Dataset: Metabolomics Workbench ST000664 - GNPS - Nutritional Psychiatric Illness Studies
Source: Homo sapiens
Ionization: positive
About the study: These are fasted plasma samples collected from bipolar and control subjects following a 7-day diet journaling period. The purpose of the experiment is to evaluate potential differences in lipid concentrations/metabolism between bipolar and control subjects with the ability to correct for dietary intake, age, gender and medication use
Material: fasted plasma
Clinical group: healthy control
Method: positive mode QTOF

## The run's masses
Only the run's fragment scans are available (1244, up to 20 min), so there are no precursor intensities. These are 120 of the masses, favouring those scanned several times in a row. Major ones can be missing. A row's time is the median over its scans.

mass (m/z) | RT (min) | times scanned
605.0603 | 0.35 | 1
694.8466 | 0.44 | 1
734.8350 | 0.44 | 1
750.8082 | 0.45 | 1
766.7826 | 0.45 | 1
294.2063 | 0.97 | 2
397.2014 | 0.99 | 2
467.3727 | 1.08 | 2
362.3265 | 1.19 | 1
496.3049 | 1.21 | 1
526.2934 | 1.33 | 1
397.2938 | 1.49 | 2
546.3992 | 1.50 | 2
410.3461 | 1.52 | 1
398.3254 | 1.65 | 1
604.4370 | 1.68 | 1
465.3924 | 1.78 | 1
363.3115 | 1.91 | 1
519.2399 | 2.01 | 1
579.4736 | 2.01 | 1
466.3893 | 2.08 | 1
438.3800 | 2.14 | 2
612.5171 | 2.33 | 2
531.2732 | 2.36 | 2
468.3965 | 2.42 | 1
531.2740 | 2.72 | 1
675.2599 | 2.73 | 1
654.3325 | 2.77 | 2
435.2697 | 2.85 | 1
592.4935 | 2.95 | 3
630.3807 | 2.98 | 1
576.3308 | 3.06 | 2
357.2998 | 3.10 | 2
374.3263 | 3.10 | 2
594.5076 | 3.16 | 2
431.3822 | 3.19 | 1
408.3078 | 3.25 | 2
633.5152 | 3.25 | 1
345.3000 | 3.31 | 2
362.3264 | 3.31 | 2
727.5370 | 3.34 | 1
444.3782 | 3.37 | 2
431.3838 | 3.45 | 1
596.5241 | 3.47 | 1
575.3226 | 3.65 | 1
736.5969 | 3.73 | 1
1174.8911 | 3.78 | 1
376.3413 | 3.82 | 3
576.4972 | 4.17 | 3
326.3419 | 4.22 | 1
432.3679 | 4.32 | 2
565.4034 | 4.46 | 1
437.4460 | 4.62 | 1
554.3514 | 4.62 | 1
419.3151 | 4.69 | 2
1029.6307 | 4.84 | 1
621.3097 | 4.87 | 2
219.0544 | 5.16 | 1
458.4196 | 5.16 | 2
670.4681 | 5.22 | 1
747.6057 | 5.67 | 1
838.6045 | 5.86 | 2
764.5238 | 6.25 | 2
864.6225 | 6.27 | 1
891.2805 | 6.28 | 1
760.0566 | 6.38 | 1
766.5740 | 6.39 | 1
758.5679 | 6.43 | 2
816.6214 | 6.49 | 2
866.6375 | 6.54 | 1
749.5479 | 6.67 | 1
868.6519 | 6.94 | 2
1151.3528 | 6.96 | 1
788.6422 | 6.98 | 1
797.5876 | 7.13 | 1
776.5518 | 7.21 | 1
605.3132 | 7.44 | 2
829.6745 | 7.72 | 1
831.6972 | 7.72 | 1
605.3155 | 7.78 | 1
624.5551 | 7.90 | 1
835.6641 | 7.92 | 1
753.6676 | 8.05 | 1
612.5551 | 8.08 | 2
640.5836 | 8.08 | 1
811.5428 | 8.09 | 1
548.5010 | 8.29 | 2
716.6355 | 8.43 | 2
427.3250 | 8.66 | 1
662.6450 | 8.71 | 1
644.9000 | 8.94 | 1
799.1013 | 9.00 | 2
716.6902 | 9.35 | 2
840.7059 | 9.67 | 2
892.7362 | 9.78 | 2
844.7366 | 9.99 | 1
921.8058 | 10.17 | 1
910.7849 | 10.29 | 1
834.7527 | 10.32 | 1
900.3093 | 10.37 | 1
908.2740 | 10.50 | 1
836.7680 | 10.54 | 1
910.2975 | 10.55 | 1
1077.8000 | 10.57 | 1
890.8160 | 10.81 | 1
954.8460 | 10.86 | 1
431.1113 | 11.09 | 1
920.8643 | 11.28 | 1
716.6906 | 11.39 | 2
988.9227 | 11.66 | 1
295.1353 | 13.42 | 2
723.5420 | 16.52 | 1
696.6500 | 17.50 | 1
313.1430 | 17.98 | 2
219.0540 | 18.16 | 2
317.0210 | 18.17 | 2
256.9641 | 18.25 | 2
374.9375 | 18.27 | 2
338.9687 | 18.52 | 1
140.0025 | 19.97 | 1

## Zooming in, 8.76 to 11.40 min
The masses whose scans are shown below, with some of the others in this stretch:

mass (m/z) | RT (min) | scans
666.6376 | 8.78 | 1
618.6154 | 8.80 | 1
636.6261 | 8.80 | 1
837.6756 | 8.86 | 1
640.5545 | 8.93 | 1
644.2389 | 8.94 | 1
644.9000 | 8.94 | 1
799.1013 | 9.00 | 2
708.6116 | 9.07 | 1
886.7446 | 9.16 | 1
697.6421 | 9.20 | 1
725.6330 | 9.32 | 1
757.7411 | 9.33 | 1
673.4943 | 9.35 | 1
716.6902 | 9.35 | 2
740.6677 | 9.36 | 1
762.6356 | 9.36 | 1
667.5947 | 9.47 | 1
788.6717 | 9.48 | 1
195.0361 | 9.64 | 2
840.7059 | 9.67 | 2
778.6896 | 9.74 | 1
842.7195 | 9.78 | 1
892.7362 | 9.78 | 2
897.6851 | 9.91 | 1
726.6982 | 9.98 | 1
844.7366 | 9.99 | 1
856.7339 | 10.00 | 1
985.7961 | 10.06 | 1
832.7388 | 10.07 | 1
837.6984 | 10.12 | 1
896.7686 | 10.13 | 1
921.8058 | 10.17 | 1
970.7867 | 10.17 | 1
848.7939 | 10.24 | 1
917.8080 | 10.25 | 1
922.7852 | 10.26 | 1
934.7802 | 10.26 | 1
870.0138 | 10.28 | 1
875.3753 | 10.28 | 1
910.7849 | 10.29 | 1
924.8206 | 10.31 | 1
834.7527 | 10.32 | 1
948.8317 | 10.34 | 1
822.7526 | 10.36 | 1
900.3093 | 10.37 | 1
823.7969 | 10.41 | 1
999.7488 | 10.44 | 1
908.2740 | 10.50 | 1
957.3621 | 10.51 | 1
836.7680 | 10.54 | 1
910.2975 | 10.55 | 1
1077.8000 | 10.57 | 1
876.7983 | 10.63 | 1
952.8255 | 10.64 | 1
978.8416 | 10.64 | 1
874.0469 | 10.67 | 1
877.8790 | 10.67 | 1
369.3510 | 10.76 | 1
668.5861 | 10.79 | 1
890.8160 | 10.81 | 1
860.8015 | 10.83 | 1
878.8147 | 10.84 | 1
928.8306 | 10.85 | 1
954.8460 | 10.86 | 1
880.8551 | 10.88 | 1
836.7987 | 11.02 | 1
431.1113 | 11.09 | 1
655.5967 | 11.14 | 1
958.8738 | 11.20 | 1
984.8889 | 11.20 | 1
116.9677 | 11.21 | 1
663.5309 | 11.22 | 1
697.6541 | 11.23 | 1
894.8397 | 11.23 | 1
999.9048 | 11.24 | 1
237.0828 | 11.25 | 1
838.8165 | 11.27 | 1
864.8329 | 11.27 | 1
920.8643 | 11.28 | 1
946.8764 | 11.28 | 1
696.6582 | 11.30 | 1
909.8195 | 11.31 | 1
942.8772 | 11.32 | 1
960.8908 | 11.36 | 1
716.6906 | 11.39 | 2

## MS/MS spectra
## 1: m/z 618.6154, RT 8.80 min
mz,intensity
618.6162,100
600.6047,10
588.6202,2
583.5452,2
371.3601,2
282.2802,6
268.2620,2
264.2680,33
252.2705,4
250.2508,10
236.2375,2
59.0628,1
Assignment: Ion formula C41H80NO2+; adduct and structure open. Confidence 0.96. Class: Sphingolipids. A better scan would help confirm this.
Peak assignments:
  236.2375 C16H30N+
  252.2705 C17H34N+
  264.2680 C18H34N+
  282.2802 C18H36NO+
  618.6162 C41H80NO2+ precursor

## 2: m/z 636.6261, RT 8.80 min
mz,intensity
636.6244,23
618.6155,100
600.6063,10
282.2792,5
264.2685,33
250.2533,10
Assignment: Cer 41:1;O2, C41H81NO3, [M+H]+; ceramide by its class-specific fragments.
Peak assignments:
  250.2533 C17H32N+
  264.2685 C18H34N+
  282.2792 C18H36NO+
  600.6063 C41H78NO+ (loss of 2 H2O)
  618.6155 C41H80NO2+ (loss of H2O)
  636.6244 C41H82NO3+ precursor

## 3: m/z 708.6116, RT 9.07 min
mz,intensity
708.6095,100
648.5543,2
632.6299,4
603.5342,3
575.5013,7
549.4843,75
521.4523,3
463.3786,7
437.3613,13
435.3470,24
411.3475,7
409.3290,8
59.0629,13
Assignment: Level 3: TG 40:2 | C43H78O6 | [M+NH4]+.
Peak assignments:
  411.3475 C25H47O4+
  435.3470 C27H47O4+
  437.3613 C27H49O4+
  463.3786 C29H51O4+
  575.5013 C37H67O4+ (loss of C6H15NO2)
  603.5342 C39H71O4+ (loss of C4H11NO2)
  708.6095 C43H82NO6+ precursor

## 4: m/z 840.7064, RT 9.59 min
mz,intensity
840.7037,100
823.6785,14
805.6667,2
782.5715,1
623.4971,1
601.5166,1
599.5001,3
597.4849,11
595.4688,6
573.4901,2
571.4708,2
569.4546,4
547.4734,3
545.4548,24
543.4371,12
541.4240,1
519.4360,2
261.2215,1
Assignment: [M+NH4]+ of TG 50:6, C53H90O6 (rule-based lipid annotation). Sum composition; the individual chains are not resolved.
Peak assignments:
  261.2215 C18H29O+
  545.4548 C35H61O4+
  547.4734 C35H63O4+
  569.4546 C37H61O4+
  571.4708 C37H63O4+
  573.4901 C37H65O4+
  597.4849 C39H65O4+
  601.5166 C39H69O4+
  805.6667 C53H89O5+ (loss of H2O + NH3)
  823.6785 C53H91O6+ (loss of NH3)
  840.7037 C53H94NO6+ precursor

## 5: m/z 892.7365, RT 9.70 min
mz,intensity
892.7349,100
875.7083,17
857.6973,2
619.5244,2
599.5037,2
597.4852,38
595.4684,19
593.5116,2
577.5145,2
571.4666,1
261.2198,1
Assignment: Level 3: TG 54:8 | C57H94O6 | [M+NH4]+.
Peak assignments:
  593.5116 C37H69O5+
  597.4852 C39H65O4+
  599.5037 C39H67O4+
  875.7083 C57H95O6+ (loss of NH3)
  892.7349 C57H98NO6+ precursor

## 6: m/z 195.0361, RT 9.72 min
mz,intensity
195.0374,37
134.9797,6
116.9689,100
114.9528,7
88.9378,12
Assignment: Likely inorganic or metal-containing ion. Confidence 0.80.

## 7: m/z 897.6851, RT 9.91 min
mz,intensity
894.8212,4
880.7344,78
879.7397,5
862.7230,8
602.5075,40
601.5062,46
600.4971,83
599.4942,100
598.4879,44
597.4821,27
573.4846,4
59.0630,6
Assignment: Ion formula probably C57H94NaO6+. This ion alone may not settle the call.

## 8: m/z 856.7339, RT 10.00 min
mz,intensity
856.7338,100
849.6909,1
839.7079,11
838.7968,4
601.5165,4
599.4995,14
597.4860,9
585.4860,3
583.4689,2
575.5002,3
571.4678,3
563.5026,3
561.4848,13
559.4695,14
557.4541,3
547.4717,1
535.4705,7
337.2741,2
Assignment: Ion formula C54H98NO6+; adduct and structure open.

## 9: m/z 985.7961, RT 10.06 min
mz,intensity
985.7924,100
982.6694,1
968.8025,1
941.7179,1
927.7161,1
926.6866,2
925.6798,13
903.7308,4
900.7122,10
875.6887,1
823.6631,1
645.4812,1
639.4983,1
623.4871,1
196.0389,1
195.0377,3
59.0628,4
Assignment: Ion formula C63H105N2O6+; adduct and structure open. This ion alone may not settle the call.

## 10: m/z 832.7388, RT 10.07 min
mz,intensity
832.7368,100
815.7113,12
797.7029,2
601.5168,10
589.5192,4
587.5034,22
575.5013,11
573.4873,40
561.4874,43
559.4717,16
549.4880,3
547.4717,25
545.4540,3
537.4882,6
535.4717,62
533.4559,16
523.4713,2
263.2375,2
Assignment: [M+NH4]+ of TG 49:3, C52H94O6 (rule-based lipid annotation). Sum composition; the individual chains are not resolved.
Peak assignments:
  533.4559 C34H61O4+
  535.4717 C34H63O4+
  537.4882 C34H65O4+
  545.4540 C35H61O4+
  547.4717 C35H63O4+
  549.4880 C35H65O4+
  559.4717 C36H63O4+
  561.4874 C36H65O4+
  573.4873 C37H65O4+
  575.5013 C37H67O4+
  587.5034 C38H67O4+
  589.5192 C38H69O4+
  601.5168 C39H69O4+
  815.7113 C52H95O6+ (loss of NH3)
  832.7368 C52H98NO6+ precursor

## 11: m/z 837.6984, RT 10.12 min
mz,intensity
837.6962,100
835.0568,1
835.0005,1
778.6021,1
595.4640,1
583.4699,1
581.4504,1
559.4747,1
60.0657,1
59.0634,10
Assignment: Comes out with scan 10, and the two masses fit one molecule, C52H94O6, as [M+NH4]+ there and [M+Na]+ here. So this ion is probably C52H94NaO6+.

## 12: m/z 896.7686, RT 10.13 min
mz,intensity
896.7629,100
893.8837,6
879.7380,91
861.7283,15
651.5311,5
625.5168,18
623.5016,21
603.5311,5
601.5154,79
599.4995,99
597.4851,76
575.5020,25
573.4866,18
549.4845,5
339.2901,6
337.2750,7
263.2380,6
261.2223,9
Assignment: Level 4: C57H102NO6+.
Peak assignments:
  261.2223 C18H29O+
  263.2380 C18H31O+
  337.2750 C21H37O3+
  339.2901 C21H39O3+
  573.4866 C37H65O4+
  575.5020 C37H67O4+
  597.4851 C39H65O4+
  623.5016 C41H67O4+
  625.5168 C41H69O4+
  896.7629 C57H102NO6+ precursor

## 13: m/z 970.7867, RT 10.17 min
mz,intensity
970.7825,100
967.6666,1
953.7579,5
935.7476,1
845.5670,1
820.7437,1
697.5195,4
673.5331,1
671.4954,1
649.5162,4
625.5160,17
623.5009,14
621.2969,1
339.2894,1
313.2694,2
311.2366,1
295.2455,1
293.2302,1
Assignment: Lipid: TG 60:11 (C63H100O6, [M+NH4]+). Sum composition; the individual chains are not resolved.
Peak assignments:
  311.2366 C22H31O+
  339.2894 C21H39O3+
  623.5009 C41H67O4+
  625.5160 C41H69O4+
  649.5162 C43H69O4+
  697.5195 C47H69O4+
  820.7437 C51H98NO6+ (loss of C12H6)
  935.7476 C63H99O5+ (loss of H2O + NH3)
  953.7579 C63H101O6+ (loss of NH3)
  970.7825 C63H104NO6+ precursor

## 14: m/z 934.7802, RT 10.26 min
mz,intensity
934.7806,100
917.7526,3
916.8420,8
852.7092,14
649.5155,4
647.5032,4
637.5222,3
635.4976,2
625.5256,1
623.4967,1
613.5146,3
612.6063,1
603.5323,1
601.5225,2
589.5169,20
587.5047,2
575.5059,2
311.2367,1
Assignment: Ion formula C60H104NO6+; adduct and structure open. Confidence 0.99. Class: Glycerolipids.
Peak assignments:
  311.2367 C22H31O+
  575.5059 C37H67O4+
  587.5047 C38H67O4+
  589.5169 C38H69O4+
  601.5225 C39H69O4+
  603.5323 C39H71O4+
  637.5222 C42H69O4+
  647.5032 C43H67O4+
  852.7092 C54H94NO6+ (loss of C6H10)
  934.7806 C60H104NO6+ precursor

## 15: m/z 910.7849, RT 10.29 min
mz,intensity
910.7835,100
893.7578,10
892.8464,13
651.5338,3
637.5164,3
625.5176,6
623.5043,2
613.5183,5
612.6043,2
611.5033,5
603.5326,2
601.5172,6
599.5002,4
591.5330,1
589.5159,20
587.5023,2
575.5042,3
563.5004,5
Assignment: [M+NH4]+ of TG 55:6, C58H100O6 (rule-based lipid annotation).
Peak assignments:
  575.5042 C37H67O4+
  587.5023 C38H67O4+
  591.5330 C38H71O4+
  601.5172 C39H69O4+
  603.5326 C39H71O4+
  611.5033 C40H67O4+
  613.5183 C40H69O4+
  623.5043 C41H67O4+
  625.5176 C41H69O4+
  637.5164 C42H69O4+
  651.5338 C43H71O4+
  893.7578 C58H101O6+ (loss of NH3)
  910.7835 C58H104NO6+ precursor

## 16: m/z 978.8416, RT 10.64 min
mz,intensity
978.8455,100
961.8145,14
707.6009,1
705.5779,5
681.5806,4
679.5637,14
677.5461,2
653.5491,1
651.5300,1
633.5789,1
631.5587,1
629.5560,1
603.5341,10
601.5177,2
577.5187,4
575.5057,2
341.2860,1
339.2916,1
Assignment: Ion formula C63H112NO6+; adduct and structure open. Confidence 0.98. Class: Glycerolipids.
Peak assignments:
  339.2916 C21H39O3+
  341.2860 C24H37O+
  575.5057 C37H67O4+
  577.5187 C37H69O4+
  601.5177 C39H69O4+
  603.5341 C39H71O4+
  653.5491 C43H73O4+
  679.5637 C45H75O4+
  681.5806 C45H77O4+
  707.6009 C47H79O4+
  978.8455 C63H112NO6+ precursor

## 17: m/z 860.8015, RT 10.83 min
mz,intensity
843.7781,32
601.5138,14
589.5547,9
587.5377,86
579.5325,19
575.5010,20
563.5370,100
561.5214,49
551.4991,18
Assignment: Ion C55H106NO5+, likely [M+NH4]+ of C55H102O5; structure open. Confidence 0.98. Class: Glycerolipids.
Peak assignments:
  561.5214 C37H69O3+
  563.5370 C37H71O3+
  575.5010 C37H67O4+
  579.5325 C37H71O4+
  587.5377 C39H71O3+
  589.5547 C39H73O3+
  843.7781 C55H103O5+ (loss of NH3)

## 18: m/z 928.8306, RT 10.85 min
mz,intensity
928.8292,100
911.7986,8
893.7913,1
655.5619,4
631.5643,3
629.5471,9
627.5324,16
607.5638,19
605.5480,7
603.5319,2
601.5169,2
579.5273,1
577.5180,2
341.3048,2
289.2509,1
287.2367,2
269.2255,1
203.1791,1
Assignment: Ion formula C59H110NO6+; adduct and structure open. Confidence 0.99. Class: Glycerolipids.
Peak assignments:
  203.1791 C15H23+
  269.2255 C20H29+
  287.2367 C20H31O+
  341.3048 C21H41O3+
  577.5180 C37H69O4+
  601.5169 C39H69O4+
  603.5319 C39H71O4+
  605.5480 C39H73O4+
  607.5638 C39H75O4+
  627.5324 C41H71O4+
  629.5471 C41H73O4+
  631.5643 C41H75O4+
  893.7913 C59H105O5+ (loss of H2O + NH3)
  928.8292 C59H110NO6+ precursor

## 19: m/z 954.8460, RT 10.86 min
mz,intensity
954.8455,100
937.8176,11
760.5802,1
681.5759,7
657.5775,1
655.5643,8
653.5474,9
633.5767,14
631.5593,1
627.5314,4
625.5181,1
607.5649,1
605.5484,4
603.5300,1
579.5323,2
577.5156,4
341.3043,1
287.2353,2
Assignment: [M+NH4]+ of TG 58:5, C61H108O6 (rule-based lipid annotation). Sum composition; the individual chains are not resolved.
Peak assignments:
  341.3043 C21H41O3+
  579.5323 C37H71O4+
  605.5484 C39H73O4+
  607.5649 C39H75O4+
  625.5181 C41H69O4+
  653.5474 C43H73O4+
  655.5643 C43H75O4+
  937.8176 C61H109O6+ (loss of NH3)
  954.8455 C61H112NO6+ precursor

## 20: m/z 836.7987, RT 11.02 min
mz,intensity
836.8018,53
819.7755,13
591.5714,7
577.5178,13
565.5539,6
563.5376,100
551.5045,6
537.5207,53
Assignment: Ion formula probably C53H106NO5+.
Peak assignments:
  551.5045 C35H67O4+
  563.5376 C37H71O3+
  565.5539 C37H73O3+
  591.5714 C39H75O3+
  836.8018 C53H106NO5+ precursor

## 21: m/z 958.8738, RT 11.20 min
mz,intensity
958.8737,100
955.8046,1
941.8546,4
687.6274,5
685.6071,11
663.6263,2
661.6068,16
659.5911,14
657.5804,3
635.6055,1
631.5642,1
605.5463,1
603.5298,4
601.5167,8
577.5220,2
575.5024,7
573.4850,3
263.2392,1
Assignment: The ion is best explained as C61H116NO6+.
Peak assignments:
  573.4850 C37H65O4+
  575.5024 C37H67O4+
  577.5220 C37H69O4+
  601.5167 C39H69O4+
  657.5804 C43H77O4+
  659.5911 C42H77NO4+•
  661.6068 C42H79NO4+•
  663.6263 C43H83O4+
  687.6274 C45H83O4+
  941.8546 C61H113O6+ (loss of NH3)
  958.8737 C61H116NO6+ precursor

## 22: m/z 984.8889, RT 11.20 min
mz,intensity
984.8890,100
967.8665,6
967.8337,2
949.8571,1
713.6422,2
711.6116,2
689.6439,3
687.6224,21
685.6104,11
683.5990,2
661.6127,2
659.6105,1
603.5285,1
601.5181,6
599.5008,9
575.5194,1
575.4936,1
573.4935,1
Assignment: Formula only (level 4): ion C63H118NO6+; adduct uncertain.
Peak assignments:
  599.5008 C39H67O4+
  601.5181 C39H69O4+
  661.6127 C43H81O4+
  683.5990 C45H79O4+
  685.6104 C45H81O4+
  687.6224 C44H81NO4+•
  689.6439 C45H85O4+
  713.6422 C47H85O4+
  949.8571 C63H113O5+ (loss of H2O + NH3)
  967.8665 C63H115O6+ (loss of NH3)
  984.8890 C63H118NO6+ precursor

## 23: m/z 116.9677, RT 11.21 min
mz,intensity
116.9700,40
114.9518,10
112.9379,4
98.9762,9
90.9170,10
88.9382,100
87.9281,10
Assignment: Likely inorganic or metal-containing ion. Confidence 0.80.

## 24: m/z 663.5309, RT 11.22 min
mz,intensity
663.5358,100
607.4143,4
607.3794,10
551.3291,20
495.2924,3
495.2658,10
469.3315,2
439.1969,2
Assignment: Ion formula probably C39H76KO5+. This ion alone may not settle the call.

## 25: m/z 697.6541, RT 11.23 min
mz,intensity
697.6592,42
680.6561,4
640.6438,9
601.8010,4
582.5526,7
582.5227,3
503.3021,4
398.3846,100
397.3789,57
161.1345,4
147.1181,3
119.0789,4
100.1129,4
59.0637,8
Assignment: Candidate ion formulas, none certain: C46H85N2O2+ 0.12. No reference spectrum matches.

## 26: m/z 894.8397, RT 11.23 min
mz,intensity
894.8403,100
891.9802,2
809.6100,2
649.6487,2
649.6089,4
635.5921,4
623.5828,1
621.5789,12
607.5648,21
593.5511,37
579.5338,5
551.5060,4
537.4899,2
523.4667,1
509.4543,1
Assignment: Formula: undetermined. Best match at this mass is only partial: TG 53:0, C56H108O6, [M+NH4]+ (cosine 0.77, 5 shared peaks).

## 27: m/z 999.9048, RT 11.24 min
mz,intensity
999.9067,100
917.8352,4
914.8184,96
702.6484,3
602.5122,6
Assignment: Ion formula probably C63H119N2O6+. This ion alone may not settle the call. Confidence 0.57.
Peak assignments:
  602.5122 C38H68NO4+
  914.8184 C58H108NO6+ (loss of C5H11N)
  999.9067 C63H119N2O6+ precursor

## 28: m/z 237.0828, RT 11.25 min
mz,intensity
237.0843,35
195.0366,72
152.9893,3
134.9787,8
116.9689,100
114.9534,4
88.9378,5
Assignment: Likely inorganic or metal-containing ion. Confidence 0.93.

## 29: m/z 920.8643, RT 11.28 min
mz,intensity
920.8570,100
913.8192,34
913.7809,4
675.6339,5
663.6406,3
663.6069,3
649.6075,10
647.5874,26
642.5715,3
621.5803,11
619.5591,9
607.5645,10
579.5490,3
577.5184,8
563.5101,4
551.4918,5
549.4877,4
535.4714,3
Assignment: The ion is best explained as C58H114NO6+.
Peak assignments:
  535.4714 C34H63O4+
  549.4877 C35H65O4+
  577.5184 C37H69O4+
  607.5645 C39H75O4+
  619.5591 C39H73NO4+•
  621.5803 C40H77O4+
  642.5715 C38H76NO6+
  647.5874 C41H77NO4+•
  675.6339 C44H83O4+
  920.8570 C58H114NO6+ precursor

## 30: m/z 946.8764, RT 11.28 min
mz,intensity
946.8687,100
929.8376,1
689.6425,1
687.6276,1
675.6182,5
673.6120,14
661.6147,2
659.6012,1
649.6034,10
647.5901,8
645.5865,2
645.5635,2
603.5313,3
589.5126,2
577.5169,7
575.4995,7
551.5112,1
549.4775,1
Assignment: Level 4: C60H116NO6+.
Peak assignments:
  577.5169 C37H69O4+
  645.5865 C42H77O4+
  647.5901 C41H77NO4+•
  659.6012 C43H79O4+
  661.6147 C43H81O4+
  673.6120 C44H81O4+
  687.6276 C45H83O4+
  689.6425 C45H85O4+

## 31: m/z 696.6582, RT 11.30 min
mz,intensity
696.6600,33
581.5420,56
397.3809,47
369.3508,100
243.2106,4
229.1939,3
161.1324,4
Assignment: A weak lead: CE 20:1, C47H82O2, [M+NH4]+. Confidence 0.92.
Peak assignments:
  369.3508 C27H45+
  397.3809 C29H49+
  696.6600 C47H86NO2+ precursor

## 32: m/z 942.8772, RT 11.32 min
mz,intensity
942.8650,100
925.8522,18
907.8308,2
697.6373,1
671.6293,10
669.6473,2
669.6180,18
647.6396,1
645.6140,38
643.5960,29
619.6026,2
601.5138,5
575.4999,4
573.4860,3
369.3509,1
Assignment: Ion formula probably C61H116NO5+.

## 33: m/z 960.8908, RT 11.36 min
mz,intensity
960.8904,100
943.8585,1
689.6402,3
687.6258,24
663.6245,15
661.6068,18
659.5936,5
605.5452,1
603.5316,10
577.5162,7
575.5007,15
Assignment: Ion formula C61H118NO6+; adduct and structure open. Confidence 1.00. Class: Glycerolipids.
Peak assignments:
  575.5007 C37H67O4+
  577.5162 C37H69O4+
  603.5316 C39H71O4+
  661.6068 C42H79NO4+•
  687.6258 C45H83O4+
  960.8904 C61H118NO6+ precursor

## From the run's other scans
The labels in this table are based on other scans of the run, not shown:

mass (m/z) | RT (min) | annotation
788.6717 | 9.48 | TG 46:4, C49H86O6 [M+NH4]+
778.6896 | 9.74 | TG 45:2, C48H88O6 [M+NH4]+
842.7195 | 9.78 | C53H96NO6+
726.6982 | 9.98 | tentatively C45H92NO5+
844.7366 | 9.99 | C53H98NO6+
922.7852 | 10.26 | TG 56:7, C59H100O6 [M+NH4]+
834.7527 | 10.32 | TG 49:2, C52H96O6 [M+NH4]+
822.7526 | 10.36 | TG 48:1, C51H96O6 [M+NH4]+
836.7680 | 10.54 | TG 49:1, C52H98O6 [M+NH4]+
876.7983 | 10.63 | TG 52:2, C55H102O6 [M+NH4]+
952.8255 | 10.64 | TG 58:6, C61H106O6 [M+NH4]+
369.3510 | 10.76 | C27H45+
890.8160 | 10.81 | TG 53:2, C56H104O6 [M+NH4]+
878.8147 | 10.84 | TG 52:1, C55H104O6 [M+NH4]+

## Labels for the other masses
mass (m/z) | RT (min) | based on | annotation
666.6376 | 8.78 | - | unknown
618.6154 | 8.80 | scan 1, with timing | probably [M+H-H2O]+ of the molecule that gives 636.6261 (Cer 41:1;O2)
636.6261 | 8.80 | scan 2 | Cer 41:1;O2, C41H81NO3 [M+H]+
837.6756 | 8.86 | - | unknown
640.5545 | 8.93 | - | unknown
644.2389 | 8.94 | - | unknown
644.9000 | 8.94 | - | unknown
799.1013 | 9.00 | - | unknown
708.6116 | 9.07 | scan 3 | TG 40:2, C43H78O6 [M+NH4]+
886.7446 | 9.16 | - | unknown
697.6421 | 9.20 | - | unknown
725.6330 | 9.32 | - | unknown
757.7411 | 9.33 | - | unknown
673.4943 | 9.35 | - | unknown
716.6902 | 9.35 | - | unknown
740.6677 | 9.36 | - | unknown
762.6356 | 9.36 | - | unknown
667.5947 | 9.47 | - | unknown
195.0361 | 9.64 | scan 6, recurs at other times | probably an inorganic or metal-containing ion (perhaps background, or a peak's tail)
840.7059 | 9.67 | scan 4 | TG 50:6, C53H90O6 [M+NH4]+
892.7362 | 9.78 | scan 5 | TG 54:8, C57H94O6 [M+NH4]+
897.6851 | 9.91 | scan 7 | tentatively C57H94NaO6+
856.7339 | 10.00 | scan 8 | probably C54H98NO6+
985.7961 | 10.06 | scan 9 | probably C63H105N2O6+
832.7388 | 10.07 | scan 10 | TG 49:3, C52H94O6 [M+NH4]+
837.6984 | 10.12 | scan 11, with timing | probably [M+Na]+ of the molecule that gives 832.7388 (TG 49:3)
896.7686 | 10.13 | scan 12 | C57H102NO6+
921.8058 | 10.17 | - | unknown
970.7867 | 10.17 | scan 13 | TG 60:11, C63H100O6 [M+NH4]+
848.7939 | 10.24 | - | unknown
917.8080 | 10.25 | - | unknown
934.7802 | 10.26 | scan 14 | C60H104NO6+
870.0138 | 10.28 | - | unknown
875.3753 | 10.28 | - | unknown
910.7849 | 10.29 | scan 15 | TG 55:6, C58H100O6 [M+NH4]+
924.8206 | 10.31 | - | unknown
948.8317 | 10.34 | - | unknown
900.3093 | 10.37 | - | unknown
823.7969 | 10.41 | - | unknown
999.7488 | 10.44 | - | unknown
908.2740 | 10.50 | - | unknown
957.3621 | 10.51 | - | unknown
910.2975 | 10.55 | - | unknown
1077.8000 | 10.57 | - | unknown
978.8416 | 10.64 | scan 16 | C63H112NO6+
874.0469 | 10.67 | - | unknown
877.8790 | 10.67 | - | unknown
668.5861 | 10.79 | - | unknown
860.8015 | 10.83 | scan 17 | probably C55H102O5 [M+NH4]+
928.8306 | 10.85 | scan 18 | C59H110NO6+
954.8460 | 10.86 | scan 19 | TG 58:5, C61H108O6 [M+NH4]+
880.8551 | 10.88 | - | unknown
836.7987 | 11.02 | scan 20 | tentatively C53H106NO5+
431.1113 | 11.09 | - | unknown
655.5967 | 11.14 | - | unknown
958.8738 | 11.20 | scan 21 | C61H116NO6+
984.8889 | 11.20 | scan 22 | C63H118NO6+
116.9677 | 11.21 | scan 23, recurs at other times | probably an inorganic or metal-containing ion (perhaps background, or a peak's tail)
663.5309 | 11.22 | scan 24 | tentatively C39H76KO5+
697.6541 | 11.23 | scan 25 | unknown
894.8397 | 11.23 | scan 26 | unknown
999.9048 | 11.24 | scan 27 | tentatively C63H119N2O6+
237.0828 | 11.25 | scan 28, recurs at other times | probably an inorganic or metal-containing ion (perhaps background, or a peak's tail)
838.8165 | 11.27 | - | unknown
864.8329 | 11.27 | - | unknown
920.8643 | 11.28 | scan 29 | C58H114NO6+
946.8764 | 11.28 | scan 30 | C60H116NO6+
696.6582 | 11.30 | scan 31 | tentatively CE 20:1, C47H82O2 [M+NH4]+
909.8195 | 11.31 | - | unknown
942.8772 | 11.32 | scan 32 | tentatively C61H116NO5+
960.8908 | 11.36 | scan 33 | C61H118NO6+
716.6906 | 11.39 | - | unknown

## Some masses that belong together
- At 8.80 min, 2 masses probably come from one molecule, Cer 41:1;O2 (C41H81NO3): 636.6261 [M+H]+ and 618.6154 [M+H-H2O]+.
- At 10.07 min, 2 masses probably come from one molecule, TG 49:3 (C52H94O6): 832.7388 [M+NH4]+ and 837.6984 [M+Na]+.